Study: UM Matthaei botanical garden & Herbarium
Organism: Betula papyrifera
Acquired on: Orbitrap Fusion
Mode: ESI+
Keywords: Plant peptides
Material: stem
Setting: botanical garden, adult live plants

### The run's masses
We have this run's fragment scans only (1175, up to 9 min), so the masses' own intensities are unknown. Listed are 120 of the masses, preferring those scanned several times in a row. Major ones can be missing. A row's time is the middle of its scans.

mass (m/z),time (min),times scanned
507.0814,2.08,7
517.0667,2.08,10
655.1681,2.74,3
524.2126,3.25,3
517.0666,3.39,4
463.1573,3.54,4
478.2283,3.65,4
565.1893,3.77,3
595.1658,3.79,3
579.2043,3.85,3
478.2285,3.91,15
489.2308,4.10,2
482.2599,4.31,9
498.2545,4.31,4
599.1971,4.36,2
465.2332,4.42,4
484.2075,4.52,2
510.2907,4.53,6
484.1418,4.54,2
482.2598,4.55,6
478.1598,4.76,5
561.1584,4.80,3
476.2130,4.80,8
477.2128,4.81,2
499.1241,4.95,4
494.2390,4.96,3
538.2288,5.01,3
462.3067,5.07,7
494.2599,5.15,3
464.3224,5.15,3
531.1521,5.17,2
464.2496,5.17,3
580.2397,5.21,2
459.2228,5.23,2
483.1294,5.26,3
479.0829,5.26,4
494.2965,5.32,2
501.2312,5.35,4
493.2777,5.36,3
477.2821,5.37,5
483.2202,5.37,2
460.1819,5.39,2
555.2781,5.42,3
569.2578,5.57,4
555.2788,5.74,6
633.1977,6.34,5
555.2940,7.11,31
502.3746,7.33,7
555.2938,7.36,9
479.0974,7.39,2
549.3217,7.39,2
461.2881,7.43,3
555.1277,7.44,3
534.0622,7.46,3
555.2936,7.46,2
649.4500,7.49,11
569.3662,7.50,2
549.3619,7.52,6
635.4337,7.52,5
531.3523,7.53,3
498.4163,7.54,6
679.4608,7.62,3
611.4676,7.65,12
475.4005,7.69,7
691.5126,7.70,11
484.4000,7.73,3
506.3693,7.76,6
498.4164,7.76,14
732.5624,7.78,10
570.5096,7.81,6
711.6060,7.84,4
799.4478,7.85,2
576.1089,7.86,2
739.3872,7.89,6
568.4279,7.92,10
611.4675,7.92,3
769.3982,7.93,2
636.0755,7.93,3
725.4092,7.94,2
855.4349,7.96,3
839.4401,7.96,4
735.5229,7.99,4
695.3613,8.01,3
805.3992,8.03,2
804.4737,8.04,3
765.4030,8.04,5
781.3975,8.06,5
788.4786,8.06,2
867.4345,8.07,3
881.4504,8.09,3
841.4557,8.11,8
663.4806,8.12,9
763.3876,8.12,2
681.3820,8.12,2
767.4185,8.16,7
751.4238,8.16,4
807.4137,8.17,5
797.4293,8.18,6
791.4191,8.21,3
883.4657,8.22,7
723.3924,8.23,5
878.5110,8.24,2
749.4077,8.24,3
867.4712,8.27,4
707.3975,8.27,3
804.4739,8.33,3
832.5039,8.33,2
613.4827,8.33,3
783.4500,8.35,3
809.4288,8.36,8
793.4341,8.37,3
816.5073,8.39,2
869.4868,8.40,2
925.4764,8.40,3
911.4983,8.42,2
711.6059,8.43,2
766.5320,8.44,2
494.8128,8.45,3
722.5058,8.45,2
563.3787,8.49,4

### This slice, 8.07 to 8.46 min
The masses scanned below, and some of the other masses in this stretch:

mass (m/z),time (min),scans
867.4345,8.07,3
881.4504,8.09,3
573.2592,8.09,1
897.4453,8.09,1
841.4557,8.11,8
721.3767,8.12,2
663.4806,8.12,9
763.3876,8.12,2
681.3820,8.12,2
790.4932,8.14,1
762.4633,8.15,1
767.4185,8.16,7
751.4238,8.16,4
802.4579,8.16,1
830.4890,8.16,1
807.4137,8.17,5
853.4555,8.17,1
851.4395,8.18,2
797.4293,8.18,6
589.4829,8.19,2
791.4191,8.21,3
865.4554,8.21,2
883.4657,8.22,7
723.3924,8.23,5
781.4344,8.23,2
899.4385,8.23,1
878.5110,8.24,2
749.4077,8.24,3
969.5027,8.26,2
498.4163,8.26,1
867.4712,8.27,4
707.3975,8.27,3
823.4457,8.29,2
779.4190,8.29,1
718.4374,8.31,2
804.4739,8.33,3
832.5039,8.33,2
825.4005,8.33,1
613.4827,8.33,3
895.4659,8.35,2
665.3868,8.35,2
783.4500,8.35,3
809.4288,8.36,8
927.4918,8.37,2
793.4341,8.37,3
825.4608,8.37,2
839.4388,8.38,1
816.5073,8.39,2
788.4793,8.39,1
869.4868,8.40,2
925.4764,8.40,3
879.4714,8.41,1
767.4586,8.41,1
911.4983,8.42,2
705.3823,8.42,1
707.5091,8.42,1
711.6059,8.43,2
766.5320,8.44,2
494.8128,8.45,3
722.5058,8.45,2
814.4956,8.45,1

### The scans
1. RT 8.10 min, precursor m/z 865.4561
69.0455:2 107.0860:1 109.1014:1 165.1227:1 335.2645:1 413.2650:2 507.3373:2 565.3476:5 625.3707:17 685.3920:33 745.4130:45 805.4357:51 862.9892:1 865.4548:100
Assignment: Mass differences fit C2H4O2 to 805.4357, C6H12O6 to 685.3920. No confident formula. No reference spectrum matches.

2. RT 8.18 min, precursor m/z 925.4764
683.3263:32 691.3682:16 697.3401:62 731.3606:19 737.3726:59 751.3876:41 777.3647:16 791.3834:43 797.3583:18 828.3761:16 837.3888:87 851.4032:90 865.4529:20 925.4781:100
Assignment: Mass differences fit C2H4O2 to 865.4529. No confident formula. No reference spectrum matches.

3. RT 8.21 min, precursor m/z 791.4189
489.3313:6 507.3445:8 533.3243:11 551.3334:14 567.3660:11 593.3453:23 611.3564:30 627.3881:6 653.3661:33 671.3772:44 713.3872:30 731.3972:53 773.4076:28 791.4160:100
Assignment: Likely formula C40H64O14 ([M+Na]+, ion C40H64NaO14+).
Fragment ions: 791.4160 C40H64NaO14+ (precursor); 773.4076 C40H62NaO13+ loss of H2O; 731.3972 C38H60NaO12+ loss of C2H4O2; 611.3564 C34H52NaO8+; 593.3453 C34H50NaO7+; 551.3334 C32H48NaO6+; 533.3243 C32H46NaO5+; 507.3445 C31H48NaO4+

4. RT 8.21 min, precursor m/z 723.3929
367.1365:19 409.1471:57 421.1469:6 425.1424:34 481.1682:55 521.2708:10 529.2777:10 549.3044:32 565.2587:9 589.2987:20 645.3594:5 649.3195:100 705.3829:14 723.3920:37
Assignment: Best ion formula, uncertain: C36H60NaO13+.
Fragment ions: 723.3920 C36H60NaO13+ (precursor); 705.3829 C36H58NaO12+ loss of H2O; 649.3195 C32H50NaO12+ loss of C4H10O; 645.3594 C34H54NaO10+ loss of C2H6O3; 589.2987 C30H46NaO10+; 529.2777 C28H42NaO8+; 521.2708 C26H42NaO9+; 481.1682 C21H30NaO11+; 421.1469 C19H26NaO9+; 409.1471 C18H26NaO9+; 367.1365 C16H24NaO8+

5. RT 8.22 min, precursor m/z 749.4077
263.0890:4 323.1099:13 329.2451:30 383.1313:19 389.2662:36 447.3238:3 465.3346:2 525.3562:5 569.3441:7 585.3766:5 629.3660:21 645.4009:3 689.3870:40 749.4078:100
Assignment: Likely formula C38H62O13 ([M+Na]+, ion C38H62NaO13+).
Fragment ions: 749.4078 C38H62NaO13+ (precursor); 689.3870 C36H58NaO11+ loss of C2H4O2; 569.3441 C32H50NaO7+; 447.3238 C29H44NaO2+; 389.2662 C22H38NaO4+; 383.1313 C16H24NaO9+; 329.2451 C20H34NaO2+; 323.1099 C14H20NaO7+; 263.0890 C12H16NaO5+

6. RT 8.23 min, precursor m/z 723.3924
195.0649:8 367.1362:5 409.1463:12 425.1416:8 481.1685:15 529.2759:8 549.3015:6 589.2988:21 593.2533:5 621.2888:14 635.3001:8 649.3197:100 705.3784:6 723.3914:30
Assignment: Best ion formula, uncertain: C36H60NaO13+.
Fragment ions: 723.3914 C36H60NaO13+ (precursor); 649.3197 C32H50NaO12+ loss of C4H10O; 621.2888 C30H46NaO12+; 589.2988 C30H46NaO10+; 549.3015 C28H46NaO9+; 529.2759 C28H42NaO8+; 481.1685 C21H30NaO11+; 425.1416 C18H26NaO10+; 409.1463 C18H26NaO9+; 367.1362 C16H24NaO8+; 195.0649 C10H11O4+

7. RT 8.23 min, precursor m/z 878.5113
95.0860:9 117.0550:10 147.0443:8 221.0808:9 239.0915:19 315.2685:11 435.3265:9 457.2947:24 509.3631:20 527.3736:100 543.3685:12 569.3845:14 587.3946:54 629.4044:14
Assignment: Small ions: 117.0550 C5H9O3+, 95.0860 C7H11+. No confident formula. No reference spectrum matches.

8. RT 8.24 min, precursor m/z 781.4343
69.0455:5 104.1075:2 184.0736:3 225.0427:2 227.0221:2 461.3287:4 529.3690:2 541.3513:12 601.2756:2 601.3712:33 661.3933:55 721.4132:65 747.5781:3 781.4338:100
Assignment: Mass differences fit C2H4O2 to 721.4132, C6H12O6 to 601.3712. Small ions: 69.0455 C3H5N2+. No confident formula. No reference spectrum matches.

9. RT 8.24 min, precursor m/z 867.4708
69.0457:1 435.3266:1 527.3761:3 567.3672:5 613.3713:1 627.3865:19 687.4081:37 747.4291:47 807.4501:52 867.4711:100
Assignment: Best ion formula, uncertain: C43H72NaO16+.
Fragment ions: 867.4711 C43H72NaO16+ (precursor); 807.4501 C41H68NaO14+ loss of C2H4O2; 687.4081 C37H60NaO10+; 627.3865 C35H56NaO8+; 567.3672 C33H52NaO6+; 527.3761 C33H51O5+

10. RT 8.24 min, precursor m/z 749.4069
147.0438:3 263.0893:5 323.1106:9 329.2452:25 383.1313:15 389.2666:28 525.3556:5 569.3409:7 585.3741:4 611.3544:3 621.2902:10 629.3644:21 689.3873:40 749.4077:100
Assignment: Likely formula C38H62O13 ([M+Na]+, ion C38H62NaO13+).
Fragment ions: 749.4077 C38H62NaO13+ (precursor); 689.3873 C36H58NaO11+ loss of C2H4O2; 629.3644 C34H54NaO9+; 621.2902 C30H46NaO12+; 611.3544 C34H52NaO8+; 585.3741 C33H54NaO7+; 389.2666 C22H38NaO4+; 383.1313 C16H24NaO9+; 329.2452 C20H34NaO2+; 323.1106 C14H20NaO7+; 263.0893 C12H16NaO5+; 147.0438 C9H7O2+

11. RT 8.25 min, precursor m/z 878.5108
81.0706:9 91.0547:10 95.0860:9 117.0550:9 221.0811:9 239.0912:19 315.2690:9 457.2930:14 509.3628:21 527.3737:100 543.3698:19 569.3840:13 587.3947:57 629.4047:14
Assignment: Small ions: 117.0550 C5H9O3+, 95.0860 C7H11+, 91.0547 C7H7+, 81.0706 C6H9+. No confident formula. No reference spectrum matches.

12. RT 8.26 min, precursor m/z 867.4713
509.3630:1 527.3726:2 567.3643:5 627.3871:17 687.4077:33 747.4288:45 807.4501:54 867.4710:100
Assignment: Best ion formula, uncertain: C43H72NaO16+.
Fragment ions: 867.4710 C43H72NaO16+ (precursor); 807.4501 C41H68NaO14+ loss of C2H4O2; 687.4077 C37H60NaO10+; 627.3871 C35H56NaO8+; 567.3643 C33H52NaO6+

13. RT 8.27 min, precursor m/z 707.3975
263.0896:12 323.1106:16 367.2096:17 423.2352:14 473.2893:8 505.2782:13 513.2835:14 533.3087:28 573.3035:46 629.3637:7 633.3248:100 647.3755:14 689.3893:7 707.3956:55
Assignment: Likely formula C36H60O12 ([M+Na]+, ion C36H60NaO12+).
Fragment ions: 707.3956 C36H60NaO12+ (precursor); 689.3893 C36H58NaO11+ loss of H2O; 647.3755 C34H56NaO10+ loss of C2H4O2; 633.3248 C32H50NaO11+ loss of C4H10O; 629.3637 C34H54NaO9+ loss of C2H6O3; 573.3035 C30H46NaO9+; 513.2835 C28H42NaO7+; 423.2352 C21H36NaO7+; 367.2096 C18H32NaO6+; 323.1106 C14H20NaO7+; 263.0896 C12H16NaO5+

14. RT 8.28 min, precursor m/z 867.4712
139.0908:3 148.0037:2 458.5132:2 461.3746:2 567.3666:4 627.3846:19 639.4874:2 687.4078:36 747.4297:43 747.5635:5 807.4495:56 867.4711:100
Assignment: Best ion formula, uncertain: C43H72NaO16+.
Fragment ions: 867.4711 C43H72NaO16+ (precursor); 807.4495 C41H68NaO14+ loss of C2H4O2; 687.4078 C37H60NaO10+; 627.3846 C35H56NaO8+; 567.3666 C33H52NaO6+; 461.3746 C31H50NaO+

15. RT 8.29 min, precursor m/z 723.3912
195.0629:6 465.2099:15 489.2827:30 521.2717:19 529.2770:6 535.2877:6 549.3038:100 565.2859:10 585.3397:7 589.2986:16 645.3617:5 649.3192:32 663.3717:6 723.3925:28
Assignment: Formula candidates: C36H60NaO13+ 0.38. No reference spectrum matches.

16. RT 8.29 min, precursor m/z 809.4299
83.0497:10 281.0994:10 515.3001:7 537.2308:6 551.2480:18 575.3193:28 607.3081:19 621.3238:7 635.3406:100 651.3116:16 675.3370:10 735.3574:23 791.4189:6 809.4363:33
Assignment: Best ion formula, uncertain: C40H66NaO15+. This ion alone may not settle the call.
Fragment ions: 809.4363 C40H66NaO15+ (precursor); 791.4189 C40H64NaO14+ loss of H2O; 735.3574 C36H56NaO14+ loss of C4H10O; 675.3370 C34H52NaO12+; 621.3238 C31H50NaO11+; 607.3081 C30H48NaO11+; 281.0994 C12H18NaO6+; 83.0497 C5H7O+

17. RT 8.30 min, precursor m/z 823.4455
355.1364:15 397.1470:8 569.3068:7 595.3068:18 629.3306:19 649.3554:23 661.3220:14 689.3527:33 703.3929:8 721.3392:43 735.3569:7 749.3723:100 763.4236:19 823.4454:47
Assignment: Mass differences fit C2H4O2 to 763.4236. No confident formula. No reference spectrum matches.

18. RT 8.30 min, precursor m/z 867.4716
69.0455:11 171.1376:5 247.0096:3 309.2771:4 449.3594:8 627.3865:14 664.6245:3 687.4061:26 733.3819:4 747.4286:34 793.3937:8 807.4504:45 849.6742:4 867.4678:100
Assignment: Best ion formula, uncertain: C43H72NaO16+.
Fragment ions: 867.4678 C43H72NaO16+ (precursor); 807.4504 C41H68NaO14+ loss of C2H4O2; 687.4061 C37H60NaO10+; 627.3865 C35H56NaO8+; 449.3594 C26H50NaO4+; 309.2771 C18H38NaO2+; 247.0096 C8H7O9+; 171.1376 C10H19O2+

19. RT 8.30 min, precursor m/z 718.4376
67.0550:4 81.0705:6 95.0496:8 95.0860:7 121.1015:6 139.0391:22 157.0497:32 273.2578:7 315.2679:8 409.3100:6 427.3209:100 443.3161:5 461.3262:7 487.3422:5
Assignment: Small ions: 139.0391 C7H7O3+, 121.1015 C9H13+, 95.0860 C7H11+, 95.0496 C6H7O+, 81.0705 C6H9+. No confident formula. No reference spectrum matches.

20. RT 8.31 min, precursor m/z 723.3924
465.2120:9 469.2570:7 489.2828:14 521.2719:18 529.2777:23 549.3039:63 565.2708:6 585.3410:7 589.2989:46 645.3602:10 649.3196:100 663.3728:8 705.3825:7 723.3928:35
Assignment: Formula candidates: C31H64O16P+ 0.53; C36H60NaO13+ 0.10. If right, neutral C31H63O16P, [M+H]+. If C31H64O16P+: assigned ions: 705.3825 C31H62O15P+, 663.3728 C29H60O14P+, 649.3196 C27H54O15P+, 645.3602 C29H58O13P+, 589.2989 C25H50O13P+, 585.3410 C27H54O11P+, 549.3039 C23H50O12P+, 529.2777 C23H46O11P+, 521.2719 C21H46O12P+, 489.2828 C21H46O10P+, 469.2570 C21H42O9P+, 465.2120 C17H38O12P+. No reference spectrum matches.

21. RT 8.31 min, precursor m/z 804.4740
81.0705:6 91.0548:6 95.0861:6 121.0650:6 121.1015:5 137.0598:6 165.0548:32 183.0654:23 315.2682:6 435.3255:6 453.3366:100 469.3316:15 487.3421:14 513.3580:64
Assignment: Small ions: 121.0650 C8H9O+, 95.0861 C7H11+, 91.0548 C7H7+, 81.0705 C6H9+. No confident formula. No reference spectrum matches.

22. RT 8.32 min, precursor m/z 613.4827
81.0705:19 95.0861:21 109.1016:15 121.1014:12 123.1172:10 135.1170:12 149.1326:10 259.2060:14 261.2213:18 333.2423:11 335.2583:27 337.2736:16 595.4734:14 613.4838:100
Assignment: Likely formula C39H64O5 ([M+H]+, ion C39H65O5+). Likely class: Glycerolipids.
Fragment ions: 613.4838 C39H65O5+ (precursor); 595.4734 C39H63O4+ loss of H2O; 337.2736 C21H37O3+; 335.2583 C21H35O3+; 333.2423 C21H33O3+; 261.2213 C18H29O+; 259.2060 C18H27O+; 149.1326 C11H17+; 135.1170 C10H15+; 123.1172 C9H15+; 121.1014 C9H13+; 109.1016 C8H13+; 95.0861 C7H11+; 81.0705 C6H9+

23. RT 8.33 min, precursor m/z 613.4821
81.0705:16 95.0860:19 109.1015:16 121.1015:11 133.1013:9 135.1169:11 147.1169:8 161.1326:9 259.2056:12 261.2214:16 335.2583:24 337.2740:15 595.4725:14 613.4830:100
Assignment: Likely formula C39H64O5 ([M+H]+, ion C39H65O5+).
Fragment ions: 613.4830 C39H65O5+ (precursor); 595.4725 C39H63O4+ loss of H2O; 337.2740 C21H37O3+; 335.2583 C21H35O3+; 261.2214 C18H29O+; 259.2056 C18H27O+; 161.1326 C12H17+; 147.1169 C11H15+; 135.1169 C10H15+; 133.1013 C10H13+; 121.1015 C9H13+; 109.1015 C8H13+; 95.0860 C7H11+; 81.0705 C6H9+

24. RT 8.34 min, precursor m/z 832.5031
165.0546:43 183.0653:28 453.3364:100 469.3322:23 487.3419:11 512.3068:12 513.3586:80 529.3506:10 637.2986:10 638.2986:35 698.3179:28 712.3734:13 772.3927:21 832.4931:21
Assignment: Best ion formula, uncertain: C38H70N7O13+. The call may need more than this one scan.
Structure candidates for C38H69N7O13 [M+H]+, most likely first: CCCCCCCCCCCCCC(=O)NC(CCCN(O)C(C)=O)C(=O)NC(CCCN(O)C(C)=O)C(=O)NC(CO)C(=O)NC(CCCN(O)C(C)=O)C(=O)O, p=47%; not listed, p=53%
Fragment ions: 638.2986 C24H44N7O13+; 469.3322 C30H45O4+; 183.0653 C9H11O4+; 165.0546 C9H9O3+

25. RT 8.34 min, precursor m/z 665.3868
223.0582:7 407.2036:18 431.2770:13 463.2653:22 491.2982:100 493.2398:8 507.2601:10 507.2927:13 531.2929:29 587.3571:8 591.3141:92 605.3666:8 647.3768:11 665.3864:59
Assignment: Best ion formula, uncertain: C34H58NaO11+.
Fragment ions: 665.3864 C34H58NaO11+ (precursor); 647.3768 C34H56NaO10+ loss of H2O; 605.3666 C32H54NaO9+ loss of C2H4O2; 591.3141 C30H48NaO10+ loss of C4H10O; 531.2929 C28H44NaO8+; 507.2927 C26H44NaO8+; 493.2398 C24H38NaO9+; 491.2982 C26H44NaO7+; 463.2653 C24H40NaO7+; 431.2770 C24H40NaO5+; 407.2036 C20H32NaO7+; 223.0582 C9H12NaO5+

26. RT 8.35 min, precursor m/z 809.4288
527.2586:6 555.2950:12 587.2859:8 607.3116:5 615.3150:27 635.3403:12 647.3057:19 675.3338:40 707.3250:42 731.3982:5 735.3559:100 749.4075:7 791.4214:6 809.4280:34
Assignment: Best ion formula, uncertain: C40H66NaO15+.
Fragment ions: 809.4280 C40H66NaO15+ (precursor); 791.4214 C40H64NaO14+ loss of H2O; 749.4075 C38H62NaO13+ loss of C2H4O2; 735.3559 C36H56NaO14+ loss of C4H10O; 707.3250 C34H52NaO14+; 675.3338 C34H52NaO12+; 647.3057 C32H48NaO12+; 615.3150 C32H48NaO10+; 587.2859 C30H44NaO10+; 555.2950 C30H44NaO8+

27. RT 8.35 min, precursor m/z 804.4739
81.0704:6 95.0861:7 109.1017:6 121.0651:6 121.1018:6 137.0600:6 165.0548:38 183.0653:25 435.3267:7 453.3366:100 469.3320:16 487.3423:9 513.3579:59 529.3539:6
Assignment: Small ions: 121.1018 C9H13+, 121.0651 C8H9O+, 109.1017 C8H13+, 95.0861 C7H11+, 81.0704 C6H9+. No confident formula. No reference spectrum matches.

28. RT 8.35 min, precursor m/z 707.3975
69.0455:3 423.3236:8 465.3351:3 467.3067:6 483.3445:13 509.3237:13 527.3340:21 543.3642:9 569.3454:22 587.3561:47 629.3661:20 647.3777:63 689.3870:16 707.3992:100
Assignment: Best ion formula, uncertain: C36H60NaO12+.
Fragment ions: 707.3992 C36H60NaO12+ (precursor); 689.3870 C36H58NaO11+ loss of H2O; 647.3777 C34H56NaO10+ loss of C2H4O2; 543.3642 C31H52NaO6+; 527.3340 C30H48NaO6+; 509.3237 C30H46NaO5+; 483.3445 C29H48NaO4+; 465.3351 C29H46NaO3+; 423.3236 C27H44NaO2+

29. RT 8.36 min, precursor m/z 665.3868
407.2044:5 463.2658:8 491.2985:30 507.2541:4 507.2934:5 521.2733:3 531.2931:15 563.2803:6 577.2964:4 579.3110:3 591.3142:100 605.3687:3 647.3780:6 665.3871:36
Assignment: Best ion formula, uncertain: C34H58NaO11+.
Fragment ions: 665.3871 C34H58NaO11+ (precursor); 647.3780 C34H56NaO10+ loss of H2O; 591.3142 C30H48NaO10+ loss of C4H10O; 563.2803 C28H44NaO10+; 531.2931 C28H44NaO8+; 463.2658 C24H40NaO7+; 407.2044 C20H32NaO7+

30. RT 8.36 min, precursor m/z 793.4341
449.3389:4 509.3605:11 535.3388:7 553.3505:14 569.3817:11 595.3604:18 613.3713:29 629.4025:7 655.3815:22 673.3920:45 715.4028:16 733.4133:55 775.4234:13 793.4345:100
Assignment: Likely formula C40H66O14 ([M+Na]+, ion C40H66NaO14+). This ion alone may not settle the call.
Fragment ions: 793.4345 C40H66NaO14+ (precursor); 775.4234 C40H64NaO13+ loss of H2O; 733.4133 C38H62NaO12+ loss of C2H4O2; 613.3713 C34H54NaO8+; 595.3604 C34H52NaO7+; 553.3505 C32H50NaO6+; 535.3388 C32H48NaO5+; 449.3389 C29H46NaO2+

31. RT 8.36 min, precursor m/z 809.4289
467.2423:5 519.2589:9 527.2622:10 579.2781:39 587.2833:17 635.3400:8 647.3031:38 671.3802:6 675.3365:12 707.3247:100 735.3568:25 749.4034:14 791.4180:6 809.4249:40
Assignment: Best ion formula, uncertain: C40H66NaO15+. This ion alone may not settle the call.
Fragment ions: 809.4249 C40H66NaO15+ (precursor); 791.4180 C40H64NaO14+ loss of H2O; 735.3568 C36H56NaO14+ loss of C4H10O; 707.3247 C34H52NaO14+; 675.3365 C34H52NaO12+; 647.3031 C32H48NaO12+; 587.2833 C30H44NaO10+; 527.2622 C28H40NaO8+; 467.2423 C26H36NaO6+

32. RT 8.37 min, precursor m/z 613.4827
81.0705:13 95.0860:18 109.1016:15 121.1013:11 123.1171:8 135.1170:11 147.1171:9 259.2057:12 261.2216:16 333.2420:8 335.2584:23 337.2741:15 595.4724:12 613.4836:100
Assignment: Likely formula C39H64O5 ([M+H]+, ion C39H65O5+). Likely class: Glycerolipids.
Fragment ions: 613.4836 C39H65O5+ (precursor); 595.4724 C39H63O4+ loss of H2O; 337.2741 C21H37O3+; 335.2584 C21H35O3+; 333.2420 C21H33O3+; 261.2216 C18H29O+; 259.2057 C18H27O+; 147.1171 C11H15+; 135.1170 C10H15+; 123.1171 C9H15+; 121.1013 C9H13+; 109.1016 C8H13+; 95.0860 C7H11+; 81.0705 C6H9+

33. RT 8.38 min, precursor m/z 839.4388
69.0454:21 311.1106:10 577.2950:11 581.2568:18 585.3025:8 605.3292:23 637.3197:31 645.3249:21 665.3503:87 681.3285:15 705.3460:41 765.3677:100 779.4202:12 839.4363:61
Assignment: Mass differences fit C2H4O2 to 779.4202. Small ions: 69.0454 C3H5N2+. No confident formula. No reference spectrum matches.

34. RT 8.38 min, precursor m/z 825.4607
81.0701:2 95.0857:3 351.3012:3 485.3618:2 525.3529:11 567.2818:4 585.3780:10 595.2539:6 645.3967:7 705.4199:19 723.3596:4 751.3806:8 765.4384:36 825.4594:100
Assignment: Best ion formula, uncertain: C41H70NaO15+.
Fragment ions: 825.4594 C41H70NaO15+ (precursor); 765.4384 C39H66NaO13+ loss of C2H4O2; 723.3596 C35H56NaO14+; 645.3967 C35H58NaO9+; 585.3780 C33H54NaO7+; 567.2818 C29H43O11+; 525.3529 C31H50NaO5+; 95.0857 C7H11+; 81.0701 C6H9+

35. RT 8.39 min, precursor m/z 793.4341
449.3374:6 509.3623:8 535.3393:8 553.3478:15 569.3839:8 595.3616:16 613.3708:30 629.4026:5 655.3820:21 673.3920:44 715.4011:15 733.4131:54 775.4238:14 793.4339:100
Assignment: Likely formula C40H66O14 ([M+Na]+, ion C40H66NaO14+). This ion alone may not settle the call.
Fragment ions: 793.4339 C40H66NaO14+ (precursor); 775.4238 C40H64NaO13+ loss of H2O; 733.4131 C38H62NaO12+ loss of C2H4O2; 715.4011 C38H60NaO11+ loss of C2H6O3; 613.3708 C34H54NaO8+; 595.3616 C34H52NaO7+; 553.3478 C32H50NaO6+; 535.3393 C32H48NaO5+; 449.3374 C29H46NaO2+

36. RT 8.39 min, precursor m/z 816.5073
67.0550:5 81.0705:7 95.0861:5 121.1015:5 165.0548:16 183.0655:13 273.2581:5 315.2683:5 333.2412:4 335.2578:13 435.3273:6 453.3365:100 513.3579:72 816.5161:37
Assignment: Small ions: 95.0861 C7H11+, 81.0705 C6H9+. No confident formula. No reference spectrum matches.

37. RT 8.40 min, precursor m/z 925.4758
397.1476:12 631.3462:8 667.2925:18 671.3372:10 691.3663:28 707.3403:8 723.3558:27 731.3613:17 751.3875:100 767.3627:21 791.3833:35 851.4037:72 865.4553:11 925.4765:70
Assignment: Best ion formula, uncertain: C45H74NaO18+.
Fragment ions: 925.4765 C45H74NaO18+ (precursor); 865.4553 C43H70NaO16+ loss of C2H4O2; 851.4037 C41H64NaO17+ loss of C4H10O; 791.3833 C39H60NaO15+; 731.3613 C37H56NaO13+; 667.2925 C31H48NaO14+

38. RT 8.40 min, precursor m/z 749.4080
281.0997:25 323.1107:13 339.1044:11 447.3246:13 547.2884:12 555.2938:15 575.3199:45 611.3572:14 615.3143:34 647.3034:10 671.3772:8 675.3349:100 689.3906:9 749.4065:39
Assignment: Best ion formula, uncertain: C38H62NaO13+.
Fragment ions: 749.4065 C38H62NaO13+ (precursor); 675.3349 C34H52NaO12+ loss of C4H10O; 647.3034 C32H48NaO12+; 615.3143 C32H48NaO10+; 555.2938 C30H44NaO8+; 447.3246 C29H44NaO2+; 339.1044 C14H20NaO8+; 323.1107 C14H20NaO7+; 281.0997 C12H18NaO6+

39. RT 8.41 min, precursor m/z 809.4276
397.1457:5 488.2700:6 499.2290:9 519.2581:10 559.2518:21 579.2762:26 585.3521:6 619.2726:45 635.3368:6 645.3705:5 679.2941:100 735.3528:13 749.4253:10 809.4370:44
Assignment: Best ion formula, uncertain: C40H66NaO15+. This ion alone may not settle the call.
Fragment ions: 809.4370 C40H66NaO15+ (precursor); 679.2941 C32H48NaO14+; 645.3705 C29H57O15+; 619.2726 C30H44NaO12+; 579.2762 C28H44NaO11+; 559.2518 C28H40NaO10+; 499.2290 C26H36NaO8+

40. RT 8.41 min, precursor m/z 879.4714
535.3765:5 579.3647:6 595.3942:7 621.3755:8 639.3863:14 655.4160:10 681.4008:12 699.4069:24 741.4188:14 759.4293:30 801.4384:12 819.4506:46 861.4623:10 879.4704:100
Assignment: Mass differences fit H2O to 861.4623, C2H4O2 to 819.4506, C6H12O6 to 699.4069. No confident formula. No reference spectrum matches.

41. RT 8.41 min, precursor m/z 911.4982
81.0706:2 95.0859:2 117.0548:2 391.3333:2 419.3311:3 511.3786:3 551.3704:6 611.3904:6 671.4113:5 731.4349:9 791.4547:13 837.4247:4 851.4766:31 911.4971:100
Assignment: Best ion formula, uncertain: C45H76NaO17+.
Fragment ions: 911.4971 C45H76NaO17+ (precursor); 851.4766 C43H72NaO15+ loss of C2H4O2; 837.4247 C41H66NaO16+ loss of C4H10O; 731.4349 C39H64NaO11+; 671.4113 C37H60NaO9+; 611.3904 C35H56NaO7+; 551.3704 C33H52NaO5+; 117.0548 C5H9O3+; 95.0859 C7H11+; 81.0706 C6H9+

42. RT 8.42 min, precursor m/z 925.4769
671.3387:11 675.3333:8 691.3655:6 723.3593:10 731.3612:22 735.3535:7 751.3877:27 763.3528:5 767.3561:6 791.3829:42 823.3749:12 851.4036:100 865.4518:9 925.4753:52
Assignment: Best ion formula, uncertain: C45H74NaO18+.
Fragment ions: 925.4753 C45H74NaO18+ (precursor); 851.4036 C41H64NaO17+ loss of C4H10O; 823.3749 C39H60NaO17+; 791.3829 C39H60NaO15+; 763.3528 C37H56NaO15+; 735.3535 C36H56NaO14+; 731.3612 C37H56NaO13+; 691.3655 C35H56NaO12+; 675.3333 C34H52NaO12+; 671.3387 C35H52NaO11+

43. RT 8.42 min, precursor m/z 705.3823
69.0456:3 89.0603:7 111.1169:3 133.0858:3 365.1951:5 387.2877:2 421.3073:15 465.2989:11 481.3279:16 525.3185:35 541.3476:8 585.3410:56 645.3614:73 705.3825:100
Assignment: Likely formula C36H58O12 ([M+Na]+, ion C36H58NaO12+). Likely class: Steroids and steroid derivatives.
Fragment ions: 705.3825 C36H58NaO12+ (precursor); 645.3614 C34H54NaO10+ loss of C2H4O2; 525.3185 C30H46NaO6+; 481.3279 C29H46NaO4+; 465.2989 C28H42NaO4+; 421.3073 C27H42NaO2+; 89.0603 C4H9O2+

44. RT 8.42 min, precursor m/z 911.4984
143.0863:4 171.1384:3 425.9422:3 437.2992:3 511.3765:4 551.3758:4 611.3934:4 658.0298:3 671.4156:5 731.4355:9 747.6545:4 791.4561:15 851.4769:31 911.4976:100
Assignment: Best ion formula, uncertain: C45H76NaO17+.
Fragment ions: 911.4976 C45H76NaO17+ (precursor); 851.4769 C43H72NaO15+ loss of C2H4O2; 731.4355 C39H64NaO11+; 671.4156 C37H60NaO9+; 611.3934 C35H56NaO7+; 171.1384 C10H19O2+; 143.0863 C11H11+

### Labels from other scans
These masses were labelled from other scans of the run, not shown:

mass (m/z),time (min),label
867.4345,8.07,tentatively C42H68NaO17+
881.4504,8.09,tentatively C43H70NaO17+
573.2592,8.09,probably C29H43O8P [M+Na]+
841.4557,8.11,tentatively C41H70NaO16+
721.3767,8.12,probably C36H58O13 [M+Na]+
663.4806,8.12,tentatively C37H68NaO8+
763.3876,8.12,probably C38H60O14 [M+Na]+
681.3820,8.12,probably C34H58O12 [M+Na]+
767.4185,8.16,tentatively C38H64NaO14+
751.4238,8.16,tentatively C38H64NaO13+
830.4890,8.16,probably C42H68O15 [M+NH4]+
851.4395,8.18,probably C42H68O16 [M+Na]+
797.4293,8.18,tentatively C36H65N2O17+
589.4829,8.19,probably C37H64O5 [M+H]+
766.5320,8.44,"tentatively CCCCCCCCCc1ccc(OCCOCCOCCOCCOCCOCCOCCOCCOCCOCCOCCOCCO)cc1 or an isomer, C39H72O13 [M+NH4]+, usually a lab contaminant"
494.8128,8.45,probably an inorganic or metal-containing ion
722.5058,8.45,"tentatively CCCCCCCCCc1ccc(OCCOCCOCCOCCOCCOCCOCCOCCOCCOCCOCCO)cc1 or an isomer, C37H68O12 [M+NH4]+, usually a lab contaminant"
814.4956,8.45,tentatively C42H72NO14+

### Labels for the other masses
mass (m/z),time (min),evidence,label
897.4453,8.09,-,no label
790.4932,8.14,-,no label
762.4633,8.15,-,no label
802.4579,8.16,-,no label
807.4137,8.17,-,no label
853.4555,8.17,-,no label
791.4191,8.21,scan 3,probably C40H64O14 [M+Na]+
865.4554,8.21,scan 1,no label
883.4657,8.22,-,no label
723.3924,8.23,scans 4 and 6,tentatively C36H60NaO13+
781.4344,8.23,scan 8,no label
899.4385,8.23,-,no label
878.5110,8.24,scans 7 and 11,no label
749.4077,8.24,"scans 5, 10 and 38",probably C38H62O13 [M+Na]+
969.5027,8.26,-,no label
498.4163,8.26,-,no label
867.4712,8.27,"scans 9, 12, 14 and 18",tentatively C43H72NaO16+
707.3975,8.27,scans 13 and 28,probably C36H60O12 [M+Na]+
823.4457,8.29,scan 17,no label
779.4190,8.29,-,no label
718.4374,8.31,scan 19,no label
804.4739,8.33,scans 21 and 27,no label
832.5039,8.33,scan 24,tentatively C38H70N7O13+
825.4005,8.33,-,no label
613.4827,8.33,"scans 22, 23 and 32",probably C39H64O5 [M+H]+
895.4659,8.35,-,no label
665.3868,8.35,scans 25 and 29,tentatively C34H58NaO11+
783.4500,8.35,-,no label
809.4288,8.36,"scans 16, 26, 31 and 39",tentatively C40H66NaO15+
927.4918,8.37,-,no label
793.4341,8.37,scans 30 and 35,probably C40H66O14 [M+Na]+
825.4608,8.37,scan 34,tentatively C41H70NaO15+
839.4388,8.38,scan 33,no label
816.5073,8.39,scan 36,no label
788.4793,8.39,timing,probably [M+NH4]+ of the molecule that gives 793.4341 (C40H66O14)
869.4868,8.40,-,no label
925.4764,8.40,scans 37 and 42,tentatively C45H74NaO18+
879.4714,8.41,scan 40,no label
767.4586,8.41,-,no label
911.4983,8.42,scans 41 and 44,tentatively C45H76NaO17+
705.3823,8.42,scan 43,probably C36H58O12 [M+Na]+
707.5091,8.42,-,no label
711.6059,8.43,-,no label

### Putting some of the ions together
- At 8.37 min, 2 masses probably come from one molecule, C40H66O14: 793.4341 [M+Na]+ and 788.4793 [M+NH4]+.